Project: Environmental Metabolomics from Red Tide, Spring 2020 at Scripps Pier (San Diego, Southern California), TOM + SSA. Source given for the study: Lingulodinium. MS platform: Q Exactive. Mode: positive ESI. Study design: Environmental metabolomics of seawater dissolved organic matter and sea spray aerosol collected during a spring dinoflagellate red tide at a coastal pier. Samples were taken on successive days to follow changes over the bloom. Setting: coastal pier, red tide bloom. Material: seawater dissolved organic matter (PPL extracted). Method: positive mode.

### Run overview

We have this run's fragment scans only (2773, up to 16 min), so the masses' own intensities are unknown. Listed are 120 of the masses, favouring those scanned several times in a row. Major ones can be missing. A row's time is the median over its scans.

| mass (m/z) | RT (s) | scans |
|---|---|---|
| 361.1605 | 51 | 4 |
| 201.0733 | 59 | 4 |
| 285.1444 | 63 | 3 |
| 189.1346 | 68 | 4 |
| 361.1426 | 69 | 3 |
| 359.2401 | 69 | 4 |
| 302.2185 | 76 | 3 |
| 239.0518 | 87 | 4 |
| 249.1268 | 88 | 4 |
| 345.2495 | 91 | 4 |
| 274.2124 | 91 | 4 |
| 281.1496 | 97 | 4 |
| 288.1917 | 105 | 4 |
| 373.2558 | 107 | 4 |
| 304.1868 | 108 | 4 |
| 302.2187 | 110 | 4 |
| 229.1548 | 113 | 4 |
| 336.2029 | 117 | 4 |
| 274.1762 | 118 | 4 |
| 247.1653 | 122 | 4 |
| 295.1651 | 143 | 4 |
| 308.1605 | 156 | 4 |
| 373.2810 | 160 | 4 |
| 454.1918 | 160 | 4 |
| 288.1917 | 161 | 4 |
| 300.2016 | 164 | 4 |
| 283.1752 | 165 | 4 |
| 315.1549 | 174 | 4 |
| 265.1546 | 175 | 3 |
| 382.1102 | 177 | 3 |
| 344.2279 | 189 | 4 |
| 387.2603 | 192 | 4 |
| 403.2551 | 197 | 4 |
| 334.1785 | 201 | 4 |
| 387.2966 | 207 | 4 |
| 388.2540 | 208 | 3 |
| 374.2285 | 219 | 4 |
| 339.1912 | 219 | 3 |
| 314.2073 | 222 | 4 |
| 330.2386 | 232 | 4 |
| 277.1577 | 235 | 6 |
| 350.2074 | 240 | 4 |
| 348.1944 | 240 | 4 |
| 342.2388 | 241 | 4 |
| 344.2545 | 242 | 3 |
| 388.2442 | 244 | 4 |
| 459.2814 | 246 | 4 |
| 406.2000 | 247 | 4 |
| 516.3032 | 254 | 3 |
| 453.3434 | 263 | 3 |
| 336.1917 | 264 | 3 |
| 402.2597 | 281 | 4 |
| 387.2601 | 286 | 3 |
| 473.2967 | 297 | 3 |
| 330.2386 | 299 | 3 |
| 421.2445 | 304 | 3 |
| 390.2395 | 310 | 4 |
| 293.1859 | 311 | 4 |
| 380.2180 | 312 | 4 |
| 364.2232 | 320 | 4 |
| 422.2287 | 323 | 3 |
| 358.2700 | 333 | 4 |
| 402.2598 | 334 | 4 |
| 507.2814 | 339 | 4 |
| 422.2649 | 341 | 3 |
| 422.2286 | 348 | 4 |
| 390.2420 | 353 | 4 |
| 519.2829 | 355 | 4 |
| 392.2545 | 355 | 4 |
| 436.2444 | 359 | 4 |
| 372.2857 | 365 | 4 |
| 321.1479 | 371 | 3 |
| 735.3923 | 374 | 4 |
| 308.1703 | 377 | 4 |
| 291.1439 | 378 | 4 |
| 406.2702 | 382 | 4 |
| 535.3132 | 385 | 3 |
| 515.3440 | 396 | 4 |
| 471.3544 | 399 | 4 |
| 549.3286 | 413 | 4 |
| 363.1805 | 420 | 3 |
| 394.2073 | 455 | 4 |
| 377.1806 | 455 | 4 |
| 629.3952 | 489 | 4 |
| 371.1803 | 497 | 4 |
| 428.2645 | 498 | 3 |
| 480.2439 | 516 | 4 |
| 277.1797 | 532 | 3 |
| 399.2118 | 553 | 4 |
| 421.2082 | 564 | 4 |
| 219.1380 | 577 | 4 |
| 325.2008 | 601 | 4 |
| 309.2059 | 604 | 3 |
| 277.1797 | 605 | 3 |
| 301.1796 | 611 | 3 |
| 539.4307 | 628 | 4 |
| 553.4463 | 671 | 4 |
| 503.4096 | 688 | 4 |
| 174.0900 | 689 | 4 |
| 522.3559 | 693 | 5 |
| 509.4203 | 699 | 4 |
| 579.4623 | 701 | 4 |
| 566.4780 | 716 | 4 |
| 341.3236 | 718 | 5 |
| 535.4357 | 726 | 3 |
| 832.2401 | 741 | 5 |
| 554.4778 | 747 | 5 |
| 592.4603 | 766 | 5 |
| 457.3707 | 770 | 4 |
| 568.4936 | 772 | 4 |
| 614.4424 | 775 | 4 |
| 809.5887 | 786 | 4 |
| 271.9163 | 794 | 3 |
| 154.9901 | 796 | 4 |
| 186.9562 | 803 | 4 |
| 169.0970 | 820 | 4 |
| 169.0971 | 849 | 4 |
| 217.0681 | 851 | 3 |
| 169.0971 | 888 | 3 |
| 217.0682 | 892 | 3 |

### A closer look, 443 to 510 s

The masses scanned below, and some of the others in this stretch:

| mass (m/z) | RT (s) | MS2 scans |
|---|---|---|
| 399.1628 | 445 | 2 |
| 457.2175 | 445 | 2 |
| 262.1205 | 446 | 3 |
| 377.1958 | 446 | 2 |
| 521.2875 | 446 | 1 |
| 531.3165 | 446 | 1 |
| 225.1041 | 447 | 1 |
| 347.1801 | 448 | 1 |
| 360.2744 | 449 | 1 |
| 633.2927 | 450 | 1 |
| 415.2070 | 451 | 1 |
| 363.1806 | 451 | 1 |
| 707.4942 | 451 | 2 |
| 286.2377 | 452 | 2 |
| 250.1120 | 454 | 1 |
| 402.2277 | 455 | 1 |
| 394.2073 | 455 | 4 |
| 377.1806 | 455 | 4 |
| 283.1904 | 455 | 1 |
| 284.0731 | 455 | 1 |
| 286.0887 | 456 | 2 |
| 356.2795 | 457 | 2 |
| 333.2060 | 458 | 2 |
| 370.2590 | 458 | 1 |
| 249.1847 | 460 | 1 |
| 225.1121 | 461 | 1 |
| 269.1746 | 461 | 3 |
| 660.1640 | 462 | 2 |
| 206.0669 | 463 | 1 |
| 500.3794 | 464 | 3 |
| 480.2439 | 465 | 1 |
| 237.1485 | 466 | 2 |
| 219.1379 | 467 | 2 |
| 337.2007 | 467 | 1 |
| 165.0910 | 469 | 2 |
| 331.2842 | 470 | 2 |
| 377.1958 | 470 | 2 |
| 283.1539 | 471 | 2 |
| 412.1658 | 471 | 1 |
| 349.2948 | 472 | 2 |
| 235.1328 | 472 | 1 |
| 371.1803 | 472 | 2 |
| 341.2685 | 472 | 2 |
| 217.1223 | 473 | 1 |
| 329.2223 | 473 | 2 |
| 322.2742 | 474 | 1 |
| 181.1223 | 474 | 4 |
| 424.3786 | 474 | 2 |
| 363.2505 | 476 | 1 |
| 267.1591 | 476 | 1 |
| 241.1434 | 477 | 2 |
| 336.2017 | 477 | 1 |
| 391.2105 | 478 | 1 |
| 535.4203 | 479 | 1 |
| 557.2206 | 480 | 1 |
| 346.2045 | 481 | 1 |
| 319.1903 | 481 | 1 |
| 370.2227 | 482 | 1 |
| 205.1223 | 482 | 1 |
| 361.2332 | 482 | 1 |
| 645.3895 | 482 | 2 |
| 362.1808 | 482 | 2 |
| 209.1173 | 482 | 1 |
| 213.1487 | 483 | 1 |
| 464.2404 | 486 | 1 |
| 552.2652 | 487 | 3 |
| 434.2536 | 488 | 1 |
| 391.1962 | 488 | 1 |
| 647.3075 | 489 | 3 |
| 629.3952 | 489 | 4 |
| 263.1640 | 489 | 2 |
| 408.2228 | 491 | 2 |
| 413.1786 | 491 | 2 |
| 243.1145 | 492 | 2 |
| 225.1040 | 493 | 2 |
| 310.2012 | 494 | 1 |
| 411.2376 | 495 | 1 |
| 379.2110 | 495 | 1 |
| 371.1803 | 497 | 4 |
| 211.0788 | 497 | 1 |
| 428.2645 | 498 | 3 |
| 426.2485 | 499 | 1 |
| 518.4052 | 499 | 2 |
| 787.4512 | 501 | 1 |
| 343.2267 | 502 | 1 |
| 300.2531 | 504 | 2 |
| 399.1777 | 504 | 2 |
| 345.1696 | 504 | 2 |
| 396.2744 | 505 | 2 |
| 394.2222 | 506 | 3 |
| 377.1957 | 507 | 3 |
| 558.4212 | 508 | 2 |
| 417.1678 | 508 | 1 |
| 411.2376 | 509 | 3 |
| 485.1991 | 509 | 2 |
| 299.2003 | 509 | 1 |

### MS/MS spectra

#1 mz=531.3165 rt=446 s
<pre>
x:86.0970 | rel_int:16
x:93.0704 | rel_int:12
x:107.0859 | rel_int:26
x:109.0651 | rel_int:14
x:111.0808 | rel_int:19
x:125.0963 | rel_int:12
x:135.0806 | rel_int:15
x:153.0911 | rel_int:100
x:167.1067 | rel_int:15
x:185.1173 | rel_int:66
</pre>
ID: Low-mass fragments fit 135.0806 C9H11O+, 125.0963 C8H13O+, 111.0808 C7H11O+, 109.0651 C7H9O+, 107.0859 C8H11+, 93.0704 C7H9+, 86.0970 C5H12N+.

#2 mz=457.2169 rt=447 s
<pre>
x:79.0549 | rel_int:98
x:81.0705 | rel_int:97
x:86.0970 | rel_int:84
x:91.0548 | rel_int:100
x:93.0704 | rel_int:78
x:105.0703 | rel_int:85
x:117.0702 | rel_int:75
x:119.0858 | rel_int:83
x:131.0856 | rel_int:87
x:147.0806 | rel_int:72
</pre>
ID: Low-mass fragments fit 131.0856 C10H11+, 119.0858 C9H11+, 117.0702 C9H9+, 105.0703 C8H9+, 93.0704 C7H9+, 91.0548 C7H7+, 86.0970 C5H12N+.

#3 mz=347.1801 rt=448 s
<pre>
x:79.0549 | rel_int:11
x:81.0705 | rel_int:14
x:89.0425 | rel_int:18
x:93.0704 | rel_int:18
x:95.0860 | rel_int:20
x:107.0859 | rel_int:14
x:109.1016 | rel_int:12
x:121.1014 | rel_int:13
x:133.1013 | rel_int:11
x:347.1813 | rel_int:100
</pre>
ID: Low-mass fragments fit 133.1013 C10H13+, 121.1014 C9H13+, 109.1016 C8H13+, 107.0859 C8H11+, 95.0860 C7H11+, 93.0704 C7H9+, 81.0705 C6H9+.

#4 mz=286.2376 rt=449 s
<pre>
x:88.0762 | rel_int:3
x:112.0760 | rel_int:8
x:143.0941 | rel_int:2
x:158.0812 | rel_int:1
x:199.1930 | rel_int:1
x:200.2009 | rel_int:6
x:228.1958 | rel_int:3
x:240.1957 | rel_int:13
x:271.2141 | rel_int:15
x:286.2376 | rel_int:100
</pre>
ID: Best ion formula, uncertain: C16H32NO3+.
Peaks: m/z 286.2376 C16H32NO3+ precursor | m/z 240.1957 C14H26NO2+ | m/z 228.1958 C13H26NO2+ | m/z 200.2009 C12H26NO+ | m/z 158.0812 C7H12NO3+ | m/z 112.0760 C6H10NO+ | m/z 88.0762 C4H10NO+

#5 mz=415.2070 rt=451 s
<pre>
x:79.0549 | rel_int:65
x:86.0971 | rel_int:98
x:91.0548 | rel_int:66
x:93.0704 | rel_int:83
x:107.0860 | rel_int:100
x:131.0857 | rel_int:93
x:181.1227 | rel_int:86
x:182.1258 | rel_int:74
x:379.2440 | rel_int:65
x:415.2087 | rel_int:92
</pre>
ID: Low-mass fragments fit 131.0857 C10H11+, 107.0860 C8H11+, 93.0704 C7H9+, 91.0548 C7H7+, 86.0971 C5H12N+. Ranked ion formulas (unconfirmed): C19H31N2O8+, score 0.31.

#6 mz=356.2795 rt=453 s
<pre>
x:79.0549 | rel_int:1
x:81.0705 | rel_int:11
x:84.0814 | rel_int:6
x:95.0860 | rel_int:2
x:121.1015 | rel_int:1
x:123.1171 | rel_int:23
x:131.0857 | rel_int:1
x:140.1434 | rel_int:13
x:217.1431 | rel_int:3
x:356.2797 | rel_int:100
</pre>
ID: Composition C20H38NO4+; not identified further. Likely class: Fatty Acyls.
Peaks: m/z 356.2797 C20H38NO4+ precursor | m/z 217.1431 C11H21O4+ | m/z 140.1434 C9H18N+ | m/z 131.0857 C10H11+ | m/z 123.1171 C9H15+ | m/z 121.1015 C9H13+ | m/z 95.0860 C7H11+ | m/z 84.0814 C5H10N+ | m/z 81.0705 C6H9+ | m/z 79.0549 C6H7+

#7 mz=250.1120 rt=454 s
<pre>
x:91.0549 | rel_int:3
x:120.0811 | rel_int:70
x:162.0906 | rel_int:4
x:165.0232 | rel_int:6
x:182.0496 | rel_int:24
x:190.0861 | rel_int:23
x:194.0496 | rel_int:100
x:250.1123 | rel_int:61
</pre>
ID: Level 4: C11H16N5S+.
Peaks: m/z 250.1123 C11H16N5S+ precursor | m/z 194.0496 C7H8N5S+ | m/z 182.0496 C6H8N5S+ | m/z 165.0232 C6H5N4S+

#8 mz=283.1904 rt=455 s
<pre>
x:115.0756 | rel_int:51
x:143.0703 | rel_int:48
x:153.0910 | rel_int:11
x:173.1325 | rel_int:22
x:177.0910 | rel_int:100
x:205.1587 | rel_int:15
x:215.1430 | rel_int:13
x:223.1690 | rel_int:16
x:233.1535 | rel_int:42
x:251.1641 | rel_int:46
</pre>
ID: Composition C16H27O4+; not identified further.
Peaks: m/z 251.1641 C15H23O3+ | m/z 233.1535 C15H21O2+ | m/z 223.1690 C14H23O2+ | m/z 215.1430 C15H19O+ | m/z 205.1587 C14H21O+ | m/z 173.1325 C13H17+ | m/z 153.0910 C9H13O2+ | m/z 143.0703 C7H11O3+ | m/z 115.0756 C6H11O2+

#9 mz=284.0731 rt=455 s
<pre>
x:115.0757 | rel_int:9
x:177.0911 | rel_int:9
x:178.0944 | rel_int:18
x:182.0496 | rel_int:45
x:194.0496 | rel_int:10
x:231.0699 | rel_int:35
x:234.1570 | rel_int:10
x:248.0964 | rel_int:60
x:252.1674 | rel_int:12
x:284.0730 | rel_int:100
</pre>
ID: C11H15ClN5S+; most likely C11H14ClN5S as [M+H]+. No structure assigned.
Peaks: m/z 284.0730 C11H15ClN5S+ precursor | m/z 248.0964 C11H14N5S+ | m/z 194.0496 C7H8N5S+ | m/z 182.0496 C6H8N5S+

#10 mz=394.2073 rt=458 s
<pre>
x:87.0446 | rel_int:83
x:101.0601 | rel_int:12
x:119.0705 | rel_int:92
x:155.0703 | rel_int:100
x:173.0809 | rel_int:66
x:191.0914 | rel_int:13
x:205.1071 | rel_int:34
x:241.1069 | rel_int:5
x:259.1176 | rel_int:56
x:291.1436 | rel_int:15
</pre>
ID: C17H32NO9+; most likely C17H28O9 as [M+NH4]+. No structure assigned. Likely class: Carboxylic acids and derivatives.
Peaks: m/z 291.1436 C13H23O7+ | m/z 259.1176 C12H19O6+ | m/z 205.1071 C9H17O5+ | m/z 191.0914 C8H15O5+ | m/z 173.0809 C8H13O4+ | m/z 155.0703 C8H11O3+ | m/z 119.0705 C5H11O3+ | m/z 101.0601 C5H9O2+ | m/z 87.0446 C4H7O2+

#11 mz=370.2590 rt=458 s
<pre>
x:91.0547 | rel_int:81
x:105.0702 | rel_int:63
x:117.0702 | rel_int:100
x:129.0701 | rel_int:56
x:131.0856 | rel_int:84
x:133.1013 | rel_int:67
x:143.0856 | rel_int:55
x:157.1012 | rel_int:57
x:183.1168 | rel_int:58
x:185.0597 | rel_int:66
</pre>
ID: Composition C20H36NO5+; not identified further.
Peaks: m/z 185.0597 C12H9O2+ | m/z 183.1168 C14H15+ | m/z 157.1012 C12H13+ | m/z 143.0856 C11H11+ | m/z 133.1013 C10H13+ | m/z 131.0856 C10H11+ | m/z 129.0701 C10H9+ | m/z 117.0702 C9H9+ | m/z 105.0702 C8H9+ | m/z 91.0547 C7H7+

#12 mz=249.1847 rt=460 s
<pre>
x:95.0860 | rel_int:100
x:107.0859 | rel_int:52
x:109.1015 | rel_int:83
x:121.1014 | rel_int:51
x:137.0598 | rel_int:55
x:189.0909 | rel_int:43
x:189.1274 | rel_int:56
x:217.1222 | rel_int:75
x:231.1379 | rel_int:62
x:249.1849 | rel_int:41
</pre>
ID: Composition C16H25O2+; not identified further.
Peaks: m/z 249.1849 C16H25O2+ precursor | m/z 189.1274 C13H17O+ | m/z 137.0598 C8H9O2+ | m/z 121.1014 C9H13+ | m/z 109.1015 C8H13+ | m/z 107.0859 C8H11+ | m/z 95.0860 C7H11+

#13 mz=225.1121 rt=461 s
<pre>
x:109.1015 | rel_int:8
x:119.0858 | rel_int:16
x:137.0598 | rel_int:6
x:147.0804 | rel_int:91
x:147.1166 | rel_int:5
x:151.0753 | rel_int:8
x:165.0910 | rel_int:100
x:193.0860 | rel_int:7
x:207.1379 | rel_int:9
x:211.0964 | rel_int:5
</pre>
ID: C12H17O4+; most likely C12H16O4 as [M+H]+. No structure assigned.
Peaks: m/z 211.0964 C11H15O4+ | m/z 193.0860 C11H13O3+ | m/z 165.0910 C10H13O2+ | m/z 151.0753 C9H11O2+ | m/z 147.1166 C11H15+ | m/z 147.0804 C10H11O+ | m/z 137.0598 C8H9O2+ | m/z 119.0858 C9H11+ | m/z 109.1015 C8H13+

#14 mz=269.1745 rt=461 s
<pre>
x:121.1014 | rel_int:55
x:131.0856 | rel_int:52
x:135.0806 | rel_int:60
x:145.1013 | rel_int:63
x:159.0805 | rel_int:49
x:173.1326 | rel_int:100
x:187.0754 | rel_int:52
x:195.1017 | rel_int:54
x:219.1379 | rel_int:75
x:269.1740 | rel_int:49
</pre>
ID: Composition C15H25O4+; not identified further.
Peaks: m/z 269.1740 C15H25O4+ precursor | m/z 219.1379 C14H19O2+ | m/z 195.1017 C11H15O3+ | m/z 173.1326 C13H17+ | m/z 145.1013 C11H13+ | m/z 135.0806 C9H11O+ | m/z 131.0856 C10H11+ | m/z 121.1014 C9H13+

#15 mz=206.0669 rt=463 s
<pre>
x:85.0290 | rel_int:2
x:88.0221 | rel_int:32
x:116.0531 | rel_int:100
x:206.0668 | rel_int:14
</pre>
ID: C8H16NOS2+; most likely C8H15NOS2 as [M+H]+. No structure assigned.
Peaks: m/z 206.0668 C8H16NOS2+ precursor | m/z 116.0531 C5H10NS+ | m/z 88.0221 C3H6NS+

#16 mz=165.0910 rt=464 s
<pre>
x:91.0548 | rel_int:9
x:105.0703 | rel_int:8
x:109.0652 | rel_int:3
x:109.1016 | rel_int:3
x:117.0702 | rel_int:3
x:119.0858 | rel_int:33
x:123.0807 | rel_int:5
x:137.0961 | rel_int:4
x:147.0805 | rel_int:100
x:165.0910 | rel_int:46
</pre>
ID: Composition C10H13O2+; not identified further.
Peaks: m/z 165.0910 C10H13O2+ precursor | m/z 147.0805 C10H11O+ | m/z 123.0807 C8H11O+ | m/z 119.0858 C9H11+ | m/z 105.0703 C8H9+ | m/z 91.0548 C7H7+

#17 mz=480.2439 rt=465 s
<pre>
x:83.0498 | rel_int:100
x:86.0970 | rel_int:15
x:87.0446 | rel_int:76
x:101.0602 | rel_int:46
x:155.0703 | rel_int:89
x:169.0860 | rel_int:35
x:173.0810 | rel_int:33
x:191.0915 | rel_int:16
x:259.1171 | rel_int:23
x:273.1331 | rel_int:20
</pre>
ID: Composition C21H38NO11+; not identified further.
Peaks: m/z 273.1331 C13H21O6+ | m/z 259.1171 C12H19O6+ | m/z 191.0915 C8H15O5+ | m/z 173.0810 C8H13O4+ | m/z 169.0860 C9H13O3+ | m/z 155.0703 C8H11O3+ | m/z 101.0602 C5H9O2+ | m/z 87.0446 C4H7O2+ | m/z 83.0498 C5H7O+

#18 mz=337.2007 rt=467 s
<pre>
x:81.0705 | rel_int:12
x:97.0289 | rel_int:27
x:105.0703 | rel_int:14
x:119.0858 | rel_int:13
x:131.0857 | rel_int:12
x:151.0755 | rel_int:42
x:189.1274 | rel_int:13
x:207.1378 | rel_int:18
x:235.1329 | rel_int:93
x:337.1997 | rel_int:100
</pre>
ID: Composition C19H29O5+; not identified further.
Peaks: m/z 337.1997 C19H29O5+ precursor | m/z 235.1329 C14H19O3+ | m/z 207.1378 C13H19O2+ | m/z 189.1274 C13H17O+ | m/z 151.0755 C9H11O2+ | m/z 131.0857 C10H11+ | m/z 119.0858 C9H11+ | m/z 105.0703 C8H9+ | m/z 97.0289 C5H5O2+ | m/z 81.0705 C6H9+

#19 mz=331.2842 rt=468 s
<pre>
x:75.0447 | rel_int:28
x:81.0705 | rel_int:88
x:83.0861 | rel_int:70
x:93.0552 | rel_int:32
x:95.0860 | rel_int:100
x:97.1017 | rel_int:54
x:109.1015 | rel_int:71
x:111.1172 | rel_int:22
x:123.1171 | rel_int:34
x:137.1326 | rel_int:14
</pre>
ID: Composition C19H39O4+; not identified further.
Peaks: m/z 137.1326 C10H17+ | m/z 123.1171 C9H15+ | m/z 111.1172 C8H15+ | m/z 109.1015 C8H13+ | m/z 97.1017 C7H13+ | m/z 95.0860 C7H11+ | m/z 93.0552 C3H9O3+ | m/z 83.0861 C6H11+ | m/z 81.0705 C6H9+ | m/z 75.0447 C3H7O2+

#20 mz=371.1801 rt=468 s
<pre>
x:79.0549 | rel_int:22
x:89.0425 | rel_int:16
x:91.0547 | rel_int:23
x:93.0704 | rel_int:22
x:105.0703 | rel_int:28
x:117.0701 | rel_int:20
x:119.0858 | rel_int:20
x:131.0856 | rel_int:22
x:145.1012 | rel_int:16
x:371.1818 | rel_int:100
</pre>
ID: Low-mass fragments fit 145.1012 C11H13+, 131.0856 C10H11+, 119.0858 C9H11+, 117.0701 C9H9+, 105.0703 C8H9+, 93.0704 C7H9+, 91.0547 C7H7+. Ranked ion formulas (unconfirmed): C29H23+, score 0.17.

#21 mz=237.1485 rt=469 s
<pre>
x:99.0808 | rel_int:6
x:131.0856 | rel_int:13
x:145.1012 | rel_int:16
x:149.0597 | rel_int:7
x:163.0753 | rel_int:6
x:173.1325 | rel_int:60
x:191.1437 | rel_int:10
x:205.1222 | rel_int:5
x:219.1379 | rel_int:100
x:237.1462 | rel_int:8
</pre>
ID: C14H21O3+; most likely C14H20O3 as [M+H]+. No structure assigned.
Peaks: m/z 237.1462 C14H21O3+ precursor | m/z 219.1379 C14H19O2+ | m/z 205.1222 C13H17O2+ | m/z 191.1437 C13H19O+ | m/z 173.1325 C13H17+ | m/z 163.0753 C10H11O2+ | m/z 149.0597 C9H9O2+ | m/z 145.1012 C11H13+ | m/z 131.0856 C10H11+ | m/z 99.0808 C6H11O+

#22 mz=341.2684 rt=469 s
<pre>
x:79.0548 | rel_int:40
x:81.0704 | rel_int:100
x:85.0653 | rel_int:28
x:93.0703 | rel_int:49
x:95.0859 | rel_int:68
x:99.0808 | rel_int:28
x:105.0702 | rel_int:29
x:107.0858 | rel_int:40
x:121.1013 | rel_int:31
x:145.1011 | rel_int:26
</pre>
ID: C20H37O4+; most likely C20H36O4 as [M+H]+. No structure assigned.
Peaks: m/z 145.1011 C11H13+ | m/z 121.1013 C9H13+ | m/z 107.0858 C8H11+ | m/z 105.0702 C8H9+ | m/z 99.0808 C6H11O+ | m/z 95.0859 C7H11+ | m/z 93.0703 C7H9+ | m/z 85.0653 C5H9O+ | m/z 81.0704 C6H9+ | m/z 79.0548 C6H7+

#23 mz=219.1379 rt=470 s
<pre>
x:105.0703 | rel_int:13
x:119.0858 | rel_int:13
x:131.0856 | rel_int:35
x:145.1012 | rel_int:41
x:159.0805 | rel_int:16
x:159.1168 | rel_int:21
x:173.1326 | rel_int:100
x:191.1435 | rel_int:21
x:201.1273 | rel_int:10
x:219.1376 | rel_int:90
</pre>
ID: Composition C14H19O2+; not identified further.
Peaks: m/z 219.1376 C14H19O2+ precursor | m/z 201.1273 C14H17O+ | m/z 191.1435 C13H19O+ | m/z 173.1326 C13H17+ | m/z 159.1168 C12H15+ | m/z 159.0805 C11H11O+ | m/z 145.1012 C11H13+ | m/z 131.0856 C10H11+ | m/z 119.0858 C9H11+ | m/z 105.0703 C8H9+

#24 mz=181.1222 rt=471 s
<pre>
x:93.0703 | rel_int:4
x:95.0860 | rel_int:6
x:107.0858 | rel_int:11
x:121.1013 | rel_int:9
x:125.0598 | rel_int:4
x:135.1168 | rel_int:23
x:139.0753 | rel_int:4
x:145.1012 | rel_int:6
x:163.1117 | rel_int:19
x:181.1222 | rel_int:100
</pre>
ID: [M+H]+ of Dihydroactinidiolide (C11H16O2); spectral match. CC1(C)CCCC2(C)OC(=O)C=C12.
Peaks: m/z 181.1222 C11H17O2+ precursor | m/z 163.1117 C11H15O+ | m/z 145.1012 C11H13+ | m/z 139.0753 C8H11O2+ | m/z 135.1168 C10H15+ | m/z 125.0598 C7H9O2+ | m/z 121.1013 C9H13+ | m/z 107.0858 C8H11+ | m/z 95.0860 C7H11+ | m/z 93.0703 C7H9+

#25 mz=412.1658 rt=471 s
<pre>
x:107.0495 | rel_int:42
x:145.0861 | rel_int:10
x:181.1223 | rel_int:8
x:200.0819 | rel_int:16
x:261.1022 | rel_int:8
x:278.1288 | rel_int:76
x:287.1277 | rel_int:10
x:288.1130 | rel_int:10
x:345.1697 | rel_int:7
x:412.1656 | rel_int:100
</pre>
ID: Formula C25H21N3O3, ion [M+H]+. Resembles Coelenteramide (OC(Cc1ccc(O)cc1)=Nc1ncc(-c2ccc(O)cc2)nc1Cc1ccccc1) but not peak for peak; possibly an isomer.
Peaks: m/z 412.1656 C25H22N3O3+ precursor | m/z 288.1130 C18H14N3O+ | m/z 278.1288 C17H16N3O+ | m/z 261.1022 C17H13N2O+ | m/z 200.0819 C11H10N3O+ | m/z 107.0495 C7H7O+

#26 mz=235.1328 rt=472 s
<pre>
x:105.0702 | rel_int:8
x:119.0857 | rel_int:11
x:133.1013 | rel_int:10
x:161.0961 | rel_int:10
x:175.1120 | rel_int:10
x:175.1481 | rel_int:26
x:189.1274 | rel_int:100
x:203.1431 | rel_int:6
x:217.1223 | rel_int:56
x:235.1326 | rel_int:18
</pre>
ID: Composition C14H19O3+; not identified further.
Peaks: m/z 235.1326 C14H19O3+ precursor | m/z 217.1223 C14H17O2+ | m/z 189.1274 C13H17O+ | m/z 175.1120 C12H15O+ | m/z 161.0961 C11H13O+ | m/z 133.1013 C10H13+ | m/z 119.0857 C9H11+ | m/z 105.0702 C8H9+

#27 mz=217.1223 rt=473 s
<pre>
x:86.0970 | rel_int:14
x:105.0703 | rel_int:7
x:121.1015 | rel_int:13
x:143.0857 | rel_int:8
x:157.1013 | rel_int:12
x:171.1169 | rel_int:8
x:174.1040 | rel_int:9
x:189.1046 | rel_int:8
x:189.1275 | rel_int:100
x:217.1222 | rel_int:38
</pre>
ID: The ion is best explained as C14H17O2+.
Peaks: m/z 217.1222 C14H17O2+ precursor | m/z 189.1275 C13H17O+ | m/z 171.1169 C13H15+ | m/z 157.1013 C12H13+ | m/z 143.0857 C11H11+ | m/z 121.1015 C9H13+ | m/z 105.0703 C8H9+

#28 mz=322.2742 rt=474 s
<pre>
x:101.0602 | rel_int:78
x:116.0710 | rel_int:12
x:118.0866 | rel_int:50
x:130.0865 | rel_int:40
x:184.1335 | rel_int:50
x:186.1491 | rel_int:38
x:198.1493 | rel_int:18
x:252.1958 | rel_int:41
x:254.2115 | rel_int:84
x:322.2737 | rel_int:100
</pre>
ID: C20H36NO2+; most likely C20H35NO2 as [M+H]+. No structure assigned.
Peaks: m/z 322.2737 C20H36NO2+ precursor | m/z 254.2115 C15H28NO2+ | m/z 252.1958 C15H26NO2+ | m/z 198.1493 C11H20NO2+ | m/z 186.1491 C10H20NO2+ | m/z 184.1335 C10H18NO2+ | m/z 130.0865 C6H12NO2+ | m/z 118.0866 C5H12NO2+ | m/z 116.0710 C5H10NO2+ | m/z 101.0602 C5H9O2+

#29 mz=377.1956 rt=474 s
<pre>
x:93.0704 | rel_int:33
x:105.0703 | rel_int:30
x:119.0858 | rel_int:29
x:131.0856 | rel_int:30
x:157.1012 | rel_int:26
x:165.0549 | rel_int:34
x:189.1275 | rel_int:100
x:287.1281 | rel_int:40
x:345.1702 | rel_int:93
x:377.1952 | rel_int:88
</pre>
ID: C21H29O6+; most likely C21H28O6 as [M+H]+. No structure assigned.
Peaks: m/z 377.1952 C21H29O6+ precursor | m/z 345.1702 C20H25O5+ | m/z 287.1281 C17H19O4+ | m/z 189.1275 C13H17O+ | m/z 165.0549 C9H9O3+ | m/z 157.1012 C12H13+ | m/z 131.0856 C10H11+ | m/z 119.0858 C9H11+ | m/z 105.0703 C8H9+ | m/z 93.0704 C7H9+

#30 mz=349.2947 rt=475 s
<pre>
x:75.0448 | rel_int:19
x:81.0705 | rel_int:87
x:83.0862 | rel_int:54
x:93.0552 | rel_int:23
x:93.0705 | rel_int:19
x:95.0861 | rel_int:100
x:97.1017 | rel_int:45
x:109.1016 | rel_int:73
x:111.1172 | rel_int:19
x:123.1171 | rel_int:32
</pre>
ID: Low-mass fragments fit 123.1171 C9H15+, 111.1172 C8H15+, 109.1016 C8H13+, 97.1017 C7H13+, 95.0861 C7H11+, 93.0705 C7H9+, 93.0552 C3H9O3+.

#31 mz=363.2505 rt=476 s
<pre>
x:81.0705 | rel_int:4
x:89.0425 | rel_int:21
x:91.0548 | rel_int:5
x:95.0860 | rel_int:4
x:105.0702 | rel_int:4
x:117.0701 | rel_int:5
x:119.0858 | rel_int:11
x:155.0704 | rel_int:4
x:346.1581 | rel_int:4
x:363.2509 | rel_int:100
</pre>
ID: Elutes with scan 22, and together they fit one molecule, C20H36O4, as [M+H]+ there and [M+Na]+ here. From this scan alone: Low-mass fragments fit 155.0704 C8H11O3+, 119.0858 C9H11+, 117.0701 C9H9+, 105.0702 C8H9+, 95.0860 C7H11+, 91.0548 C7H7+, 81.0705 C6H9+.

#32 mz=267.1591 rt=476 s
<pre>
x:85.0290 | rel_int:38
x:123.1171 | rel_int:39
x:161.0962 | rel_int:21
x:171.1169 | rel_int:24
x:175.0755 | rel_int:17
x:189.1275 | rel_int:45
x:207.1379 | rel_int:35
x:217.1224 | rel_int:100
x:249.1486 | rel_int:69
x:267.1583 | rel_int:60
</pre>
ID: Composition C15H23O4+; not identified further.
Peaks: m/z 267.1583 C15H23O4+ precursor | m/z 249.1486 C15H21O3+ | m/z 217.1224 C14H17O2+ | m/z 207.1379 C13H19O2+ | m/z 189.1275 C13H17O+ | m/z 171.1169 C13H15+ | m/z 161.0962 C11H13O+ | m/z 123.1171 C9H15+ | m/z 85.0290 C4H5O2+

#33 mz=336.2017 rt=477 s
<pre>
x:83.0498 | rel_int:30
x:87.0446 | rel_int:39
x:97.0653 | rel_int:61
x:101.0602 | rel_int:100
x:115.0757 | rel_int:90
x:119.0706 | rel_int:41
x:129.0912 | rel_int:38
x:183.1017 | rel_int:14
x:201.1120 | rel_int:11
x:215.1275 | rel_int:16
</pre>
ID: C15H30NO7+; most likely C15H26O7 as [M+NH4]+. No structure assigned.
Peaks: m/z 215.1275 C11H19O4+ | m/z 201.1120 C10H17O4+ | m/z 183.1017 C10H15O3+ | m/z 129.0912 C7H13O2+ | m/z 119.0706 C5H11O3+ | m/z 115.0757 C6H11O2+ | m/z 101.0602 C5H9O2+ | m/z 97.0653 C6H9O+ | m/z 87.0446 C4H7O2+ | m/z 83.0498 C5H7O+

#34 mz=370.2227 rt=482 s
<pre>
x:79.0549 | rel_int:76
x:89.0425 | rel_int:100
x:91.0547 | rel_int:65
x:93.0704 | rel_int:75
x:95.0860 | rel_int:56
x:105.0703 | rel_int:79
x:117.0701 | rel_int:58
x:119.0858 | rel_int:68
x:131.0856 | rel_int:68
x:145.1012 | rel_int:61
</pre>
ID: Low-mass fragments fit 145.1012 C11H13+, 131.0856 C10H11+, 119.0858 C9H11+, 117.0701 C9H9+, 105.0703 C8H9+, 95.0860 C7H11+, 93.0704 C7H9+, 91.0547 C7H7+, 79.0549 C6H7+.

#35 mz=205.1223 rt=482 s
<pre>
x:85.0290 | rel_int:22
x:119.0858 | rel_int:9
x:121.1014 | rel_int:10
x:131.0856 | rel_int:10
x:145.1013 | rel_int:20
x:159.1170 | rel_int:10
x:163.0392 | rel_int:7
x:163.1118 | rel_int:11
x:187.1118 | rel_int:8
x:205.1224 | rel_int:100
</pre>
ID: Composition C13H17O2+; not identified further.
Peaks: m/z 205.1224 C13H17O2+ precursor | m/z 187.1118 C13H15O+ | m/z 163.1118 C11H15O+ | m/z 159.1170 C12H15+ | m/z 145.1013 C11H13+ | m/z 131.0856 C10H11+ | m/z 121.1014 C9H13+ | m/z 119.0858 C9H11+ | m/z 85.0290 C4H5O2+

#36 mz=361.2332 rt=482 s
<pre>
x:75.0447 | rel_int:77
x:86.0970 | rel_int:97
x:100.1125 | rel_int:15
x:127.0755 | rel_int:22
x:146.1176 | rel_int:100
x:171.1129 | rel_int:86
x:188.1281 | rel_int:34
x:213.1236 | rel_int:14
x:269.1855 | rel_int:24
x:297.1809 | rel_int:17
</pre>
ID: Best ion formula, uncertain: C17H33N2O6+.
Peaks: m/z 297.1809 C15H25N2O4+ | m/z 269.1855 C14H25N2O3+ | m/z 213.1236 C10H17N2O3+ | m/z 188.1281 C9H18NO3+ | m/z 171.1129 C8H15N2O2+ | m/z 146.1176 C7H16NO2+ | m/z 127.0755 C7H11O2+ | m/z 100.1125 C6H14N+ | m/z 86.0970 C5H12N+ | m/z 75.0447 C3H7O2+

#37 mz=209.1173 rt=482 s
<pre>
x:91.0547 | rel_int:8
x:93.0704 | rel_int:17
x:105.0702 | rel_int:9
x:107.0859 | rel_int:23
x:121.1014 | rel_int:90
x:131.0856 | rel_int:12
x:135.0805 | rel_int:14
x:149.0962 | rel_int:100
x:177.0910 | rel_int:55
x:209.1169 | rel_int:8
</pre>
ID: Composition C12H17O3+; not identified further.
Peaks: m/z 209.1169 C12H17O3+ precursor | m/z 177.0910 C11H13O2+ | m/z 149.0962 C10H13O+ | m/z 135.0805 C9H11O+ | m/z 131.0856 C10H11+ | m/z 121.1014 C9H13+ | m/z 107.0859 C8H11+ | m/z 105.0702 C8H9+ | m/z 93.0704 C7H9+ | m/z 91.0547 C7H7+

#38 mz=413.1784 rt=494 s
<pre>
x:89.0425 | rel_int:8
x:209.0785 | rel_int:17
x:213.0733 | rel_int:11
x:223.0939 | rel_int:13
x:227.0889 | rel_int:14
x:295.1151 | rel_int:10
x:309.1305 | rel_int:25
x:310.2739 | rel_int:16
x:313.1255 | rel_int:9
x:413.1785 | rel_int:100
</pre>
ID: C18H30NaO9+; most likely C18H30O9 as [M+Na]+. No structure assigned.
Peaks: m/z 413.1785 C18H30NaO9+ precursor | m/z 313.1255 C13H22NaO7+ | m/z 309.1305 C14H22NaO6+ | m/z 295.1151 C13H20NaO6+ | m/z 227.0889 C9H16NaO5+ | m/z 223.0939 C10H16NaO4+ | m/z 213.0733 C8H14NaO5+ | m/z 209.0785 C9H14NaO4+

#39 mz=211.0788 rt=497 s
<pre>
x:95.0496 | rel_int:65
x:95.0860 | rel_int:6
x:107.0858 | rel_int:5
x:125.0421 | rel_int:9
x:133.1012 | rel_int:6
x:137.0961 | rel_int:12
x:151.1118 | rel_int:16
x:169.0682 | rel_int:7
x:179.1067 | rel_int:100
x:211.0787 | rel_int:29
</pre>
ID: Best ion formula, uncertain: C11H15O2S+.
Peaks: m/z 211.0787 C11H15O2S+ precursor | m/z 179.1067 C11H15O2+ | m/z 169.0682 C9H13OS+ | m/z 151.1118 C10H15O+ | m/z 137.0961 C9H13O+ | m/z 133.1012 C10H13+ | m/z 125.0421 C7H9S+ | m/z 107.0858 C8H11+ | m/z 95.0860 C7H11+ | m/z 95.0496 C6H7O+

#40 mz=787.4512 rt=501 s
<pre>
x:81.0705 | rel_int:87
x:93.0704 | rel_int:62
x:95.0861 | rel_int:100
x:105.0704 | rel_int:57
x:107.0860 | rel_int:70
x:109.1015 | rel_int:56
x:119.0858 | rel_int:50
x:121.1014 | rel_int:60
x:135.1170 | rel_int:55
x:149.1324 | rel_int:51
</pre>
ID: Low-mass fragments fit 149.1324 C11H17+, 135.1170 C10H15+, 121.1014 C9H13+, 119.0858 C9H11+, 109.1015 C8H13+, 107.0860 C8H11+, 105.0704 C8H9+, 95.0861 C7H11+, 93.0704 C7H9+.

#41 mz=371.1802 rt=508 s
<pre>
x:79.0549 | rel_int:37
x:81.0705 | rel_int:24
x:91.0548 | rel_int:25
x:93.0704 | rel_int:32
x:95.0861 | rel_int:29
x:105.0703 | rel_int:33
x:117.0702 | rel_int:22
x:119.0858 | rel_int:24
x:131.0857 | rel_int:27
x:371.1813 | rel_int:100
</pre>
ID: Low-mass fragments fit 131.0857 C10H11+, 119.0858 C9H11+, 117.0702 C9H9+, 105.0703 C8H9+, 95.0861 C7H11+, 93.0704 C7H9+, 91.0548 C7H7+, 81.0705 C6H9+.

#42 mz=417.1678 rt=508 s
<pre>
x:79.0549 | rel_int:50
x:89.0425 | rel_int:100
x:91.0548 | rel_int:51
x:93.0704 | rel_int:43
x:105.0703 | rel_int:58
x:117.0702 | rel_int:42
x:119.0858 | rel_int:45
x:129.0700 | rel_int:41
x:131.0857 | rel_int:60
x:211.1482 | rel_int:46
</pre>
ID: Low-mass fragments fit 131.0857 C10H11+, 129.0700 C10H9+, 119.0858 C9H11+, 117.0702 C9H9+, 105.0703 C8H9+, 93.0704 C7H9+, 91.0548 C7H7+.

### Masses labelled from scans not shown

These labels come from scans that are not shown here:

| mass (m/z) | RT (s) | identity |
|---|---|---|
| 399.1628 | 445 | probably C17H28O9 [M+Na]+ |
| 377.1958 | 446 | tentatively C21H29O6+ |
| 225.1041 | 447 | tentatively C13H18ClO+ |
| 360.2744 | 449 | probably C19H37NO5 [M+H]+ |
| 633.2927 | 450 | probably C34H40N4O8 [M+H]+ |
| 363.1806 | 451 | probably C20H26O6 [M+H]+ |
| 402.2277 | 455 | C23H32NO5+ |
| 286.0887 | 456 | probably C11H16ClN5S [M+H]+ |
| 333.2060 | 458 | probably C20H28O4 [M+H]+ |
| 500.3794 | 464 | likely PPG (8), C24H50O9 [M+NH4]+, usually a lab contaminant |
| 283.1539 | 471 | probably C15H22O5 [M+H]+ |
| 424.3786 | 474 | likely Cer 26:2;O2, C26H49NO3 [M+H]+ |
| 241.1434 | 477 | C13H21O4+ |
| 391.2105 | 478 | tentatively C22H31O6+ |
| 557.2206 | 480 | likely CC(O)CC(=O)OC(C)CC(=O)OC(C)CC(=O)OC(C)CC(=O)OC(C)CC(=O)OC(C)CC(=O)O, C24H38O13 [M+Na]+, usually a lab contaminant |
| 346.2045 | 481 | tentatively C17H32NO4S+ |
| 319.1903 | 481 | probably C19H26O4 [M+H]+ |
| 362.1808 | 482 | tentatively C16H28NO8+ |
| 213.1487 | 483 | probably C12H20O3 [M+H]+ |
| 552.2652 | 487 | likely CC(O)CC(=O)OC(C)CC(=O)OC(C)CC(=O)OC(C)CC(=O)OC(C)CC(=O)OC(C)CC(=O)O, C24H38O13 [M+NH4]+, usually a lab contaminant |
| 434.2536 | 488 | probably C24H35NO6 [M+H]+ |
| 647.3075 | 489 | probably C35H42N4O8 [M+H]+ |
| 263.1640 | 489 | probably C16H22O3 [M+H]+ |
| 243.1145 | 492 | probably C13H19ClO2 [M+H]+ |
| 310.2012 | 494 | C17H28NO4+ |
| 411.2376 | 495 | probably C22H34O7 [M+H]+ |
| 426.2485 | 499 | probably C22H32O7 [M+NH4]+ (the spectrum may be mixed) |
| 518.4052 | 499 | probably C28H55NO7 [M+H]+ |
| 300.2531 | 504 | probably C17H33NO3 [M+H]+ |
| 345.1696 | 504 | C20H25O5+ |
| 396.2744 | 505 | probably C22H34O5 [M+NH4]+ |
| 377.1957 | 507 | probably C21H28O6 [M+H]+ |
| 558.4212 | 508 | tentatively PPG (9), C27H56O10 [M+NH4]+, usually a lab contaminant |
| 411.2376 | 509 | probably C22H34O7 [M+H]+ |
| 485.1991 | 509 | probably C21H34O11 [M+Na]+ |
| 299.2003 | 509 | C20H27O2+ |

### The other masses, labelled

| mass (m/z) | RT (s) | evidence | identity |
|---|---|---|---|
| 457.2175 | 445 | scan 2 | no label |
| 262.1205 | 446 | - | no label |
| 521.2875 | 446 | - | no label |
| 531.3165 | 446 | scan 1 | no label |
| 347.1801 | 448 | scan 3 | no label |
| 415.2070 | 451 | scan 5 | no label |
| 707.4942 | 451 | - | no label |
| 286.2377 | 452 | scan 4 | tentatively C16H32NO3+ |
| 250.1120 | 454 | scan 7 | C11H16N5S+ |
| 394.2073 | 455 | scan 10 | probably C17H28O9 [M+NH4]+ |
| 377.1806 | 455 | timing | probably [M+H]+ of the molecule that gives 394.2073 (C17H28O9) |
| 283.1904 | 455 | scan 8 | C16H27O4+ |
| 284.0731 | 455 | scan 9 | probably C11H14ClN5S [M+H]+ |
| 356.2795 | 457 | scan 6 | C20H38NO4+ |
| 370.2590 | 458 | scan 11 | C20H36NO5+ |
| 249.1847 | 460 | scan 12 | C16H25O2+ |
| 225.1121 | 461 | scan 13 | probably C12H16O4 [M+H]+ |
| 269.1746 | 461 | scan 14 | C15H25O4+ |
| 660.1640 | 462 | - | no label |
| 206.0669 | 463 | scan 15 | probably C8H15NOS2 [M+H]+ |
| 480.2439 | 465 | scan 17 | C21H38NO11+ |
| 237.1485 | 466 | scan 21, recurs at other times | probably C14H20O3 [M+H]+ (perhaps background, or a peak's tail) |
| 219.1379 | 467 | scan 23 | C14H19O2+ |
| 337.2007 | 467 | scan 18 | C19H29O5+ |
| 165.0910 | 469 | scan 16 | C10H13O2+ |
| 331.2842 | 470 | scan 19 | C19H39O4+ |
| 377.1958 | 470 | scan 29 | probably C21H28O6 [M+H]+ |
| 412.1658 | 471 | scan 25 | tentatively Coelenteramide or an isomer, C25H21N3O3 [M+H]+ |
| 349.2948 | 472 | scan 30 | no label |
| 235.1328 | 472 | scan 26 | C14H19O3+ |
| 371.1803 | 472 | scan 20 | no label |
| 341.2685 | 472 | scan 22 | probably C20H36O4 [M+H]+ |
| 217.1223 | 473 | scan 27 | C14H17O2+ |
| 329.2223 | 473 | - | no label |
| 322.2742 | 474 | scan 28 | probably C20H35NO2 [M+H]+ |
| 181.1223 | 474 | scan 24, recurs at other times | putatively Dihydroactinidiolide, C11H16O2 [M+H]+ (perhaps background, or a peak's tail) |
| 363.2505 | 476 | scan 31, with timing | probably [M+Na]+ of the molecule that gives 341.2685 (C20H36O4) |
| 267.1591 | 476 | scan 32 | C15H23O4+ |
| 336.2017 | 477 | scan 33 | probably C15H26O7 [M+NH4]+ |
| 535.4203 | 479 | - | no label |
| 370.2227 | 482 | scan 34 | no label |
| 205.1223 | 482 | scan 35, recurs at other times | C13H17O2+ (perhaps background, or a peak's tail) |
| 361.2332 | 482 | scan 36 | tentatively C17H33N2O6+ |
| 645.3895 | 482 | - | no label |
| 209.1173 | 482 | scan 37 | C12H17O3+ |
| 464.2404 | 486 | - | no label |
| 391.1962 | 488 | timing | probably [M+H]+ of the molecule that gives 413.1786 (C18H30O9) |
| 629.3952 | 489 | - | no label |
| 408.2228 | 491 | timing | probably [M+NH4]+ of the molecule that gives 413.1786 (C18H30O9) |
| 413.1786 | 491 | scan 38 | probably C18H30O9 [M+Na]+ |
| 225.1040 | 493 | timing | probably [M+H-H2O]+ of the molecule that gives 243.1145 (C13H19ClO2) |
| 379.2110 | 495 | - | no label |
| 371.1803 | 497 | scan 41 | no label |
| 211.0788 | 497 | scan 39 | tentatively C11H15O2S+ |
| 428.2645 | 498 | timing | probably [M+NH4]+ of the molecule that gives 411.2376 (C22H34O7) |
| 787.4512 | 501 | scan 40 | no label |
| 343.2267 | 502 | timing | probably [M+H-2H2O]+ of the molecule that gives 396.2744 (C22H34O5) |
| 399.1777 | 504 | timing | probably [M+Na]+ of the molecule that gives 377.1957 (C21H28O6) |
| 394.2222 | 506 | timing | probably [M+NH4]+ of the molecule that gives 377.1957 (C21H28O6) |
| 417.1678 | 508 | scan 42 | no label |

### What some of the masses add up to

- At 455 s, 2 masses probably come from one molecule, C17H28O9: 394.2073 [M+NH4]+ and 377.1806 [M+H]+.
- At 472 s, 2 masses probably come from one molecule, C20H36O4: 341.2685 [M+H]+ and 363.2505 [M+Na]+.
- At 491 s, 3 masses probably come from one molecule, C18H30O9: 413.1786 [M+Na]+, 391.1962 [M+H]+ and 408.2228 [M+NH4]+.
- At 492 s, 2 masses probably come from one molecule, C13H19ClO2: 243.1145 [M+H]+ and 225.1040 [M+H-H2O]+.
- At 495 s, 2 masses probably come from one molecule, C22H34O7: 411.2376 [M+H]+ and 428.2645 [M+NH4]+.
- At 505 s, 2 masses probably come from one molecule, C22H34O5: 396.2744 [M+NH4]+ and 343.2267 [M+H-2H2O]+.
- At 507 s, 3 masses probably come from one molecule, C21H28O6: 377.1957 [M+H]+, 399.1777 [M+Na]+ and 394.2222 [M+NH4]+.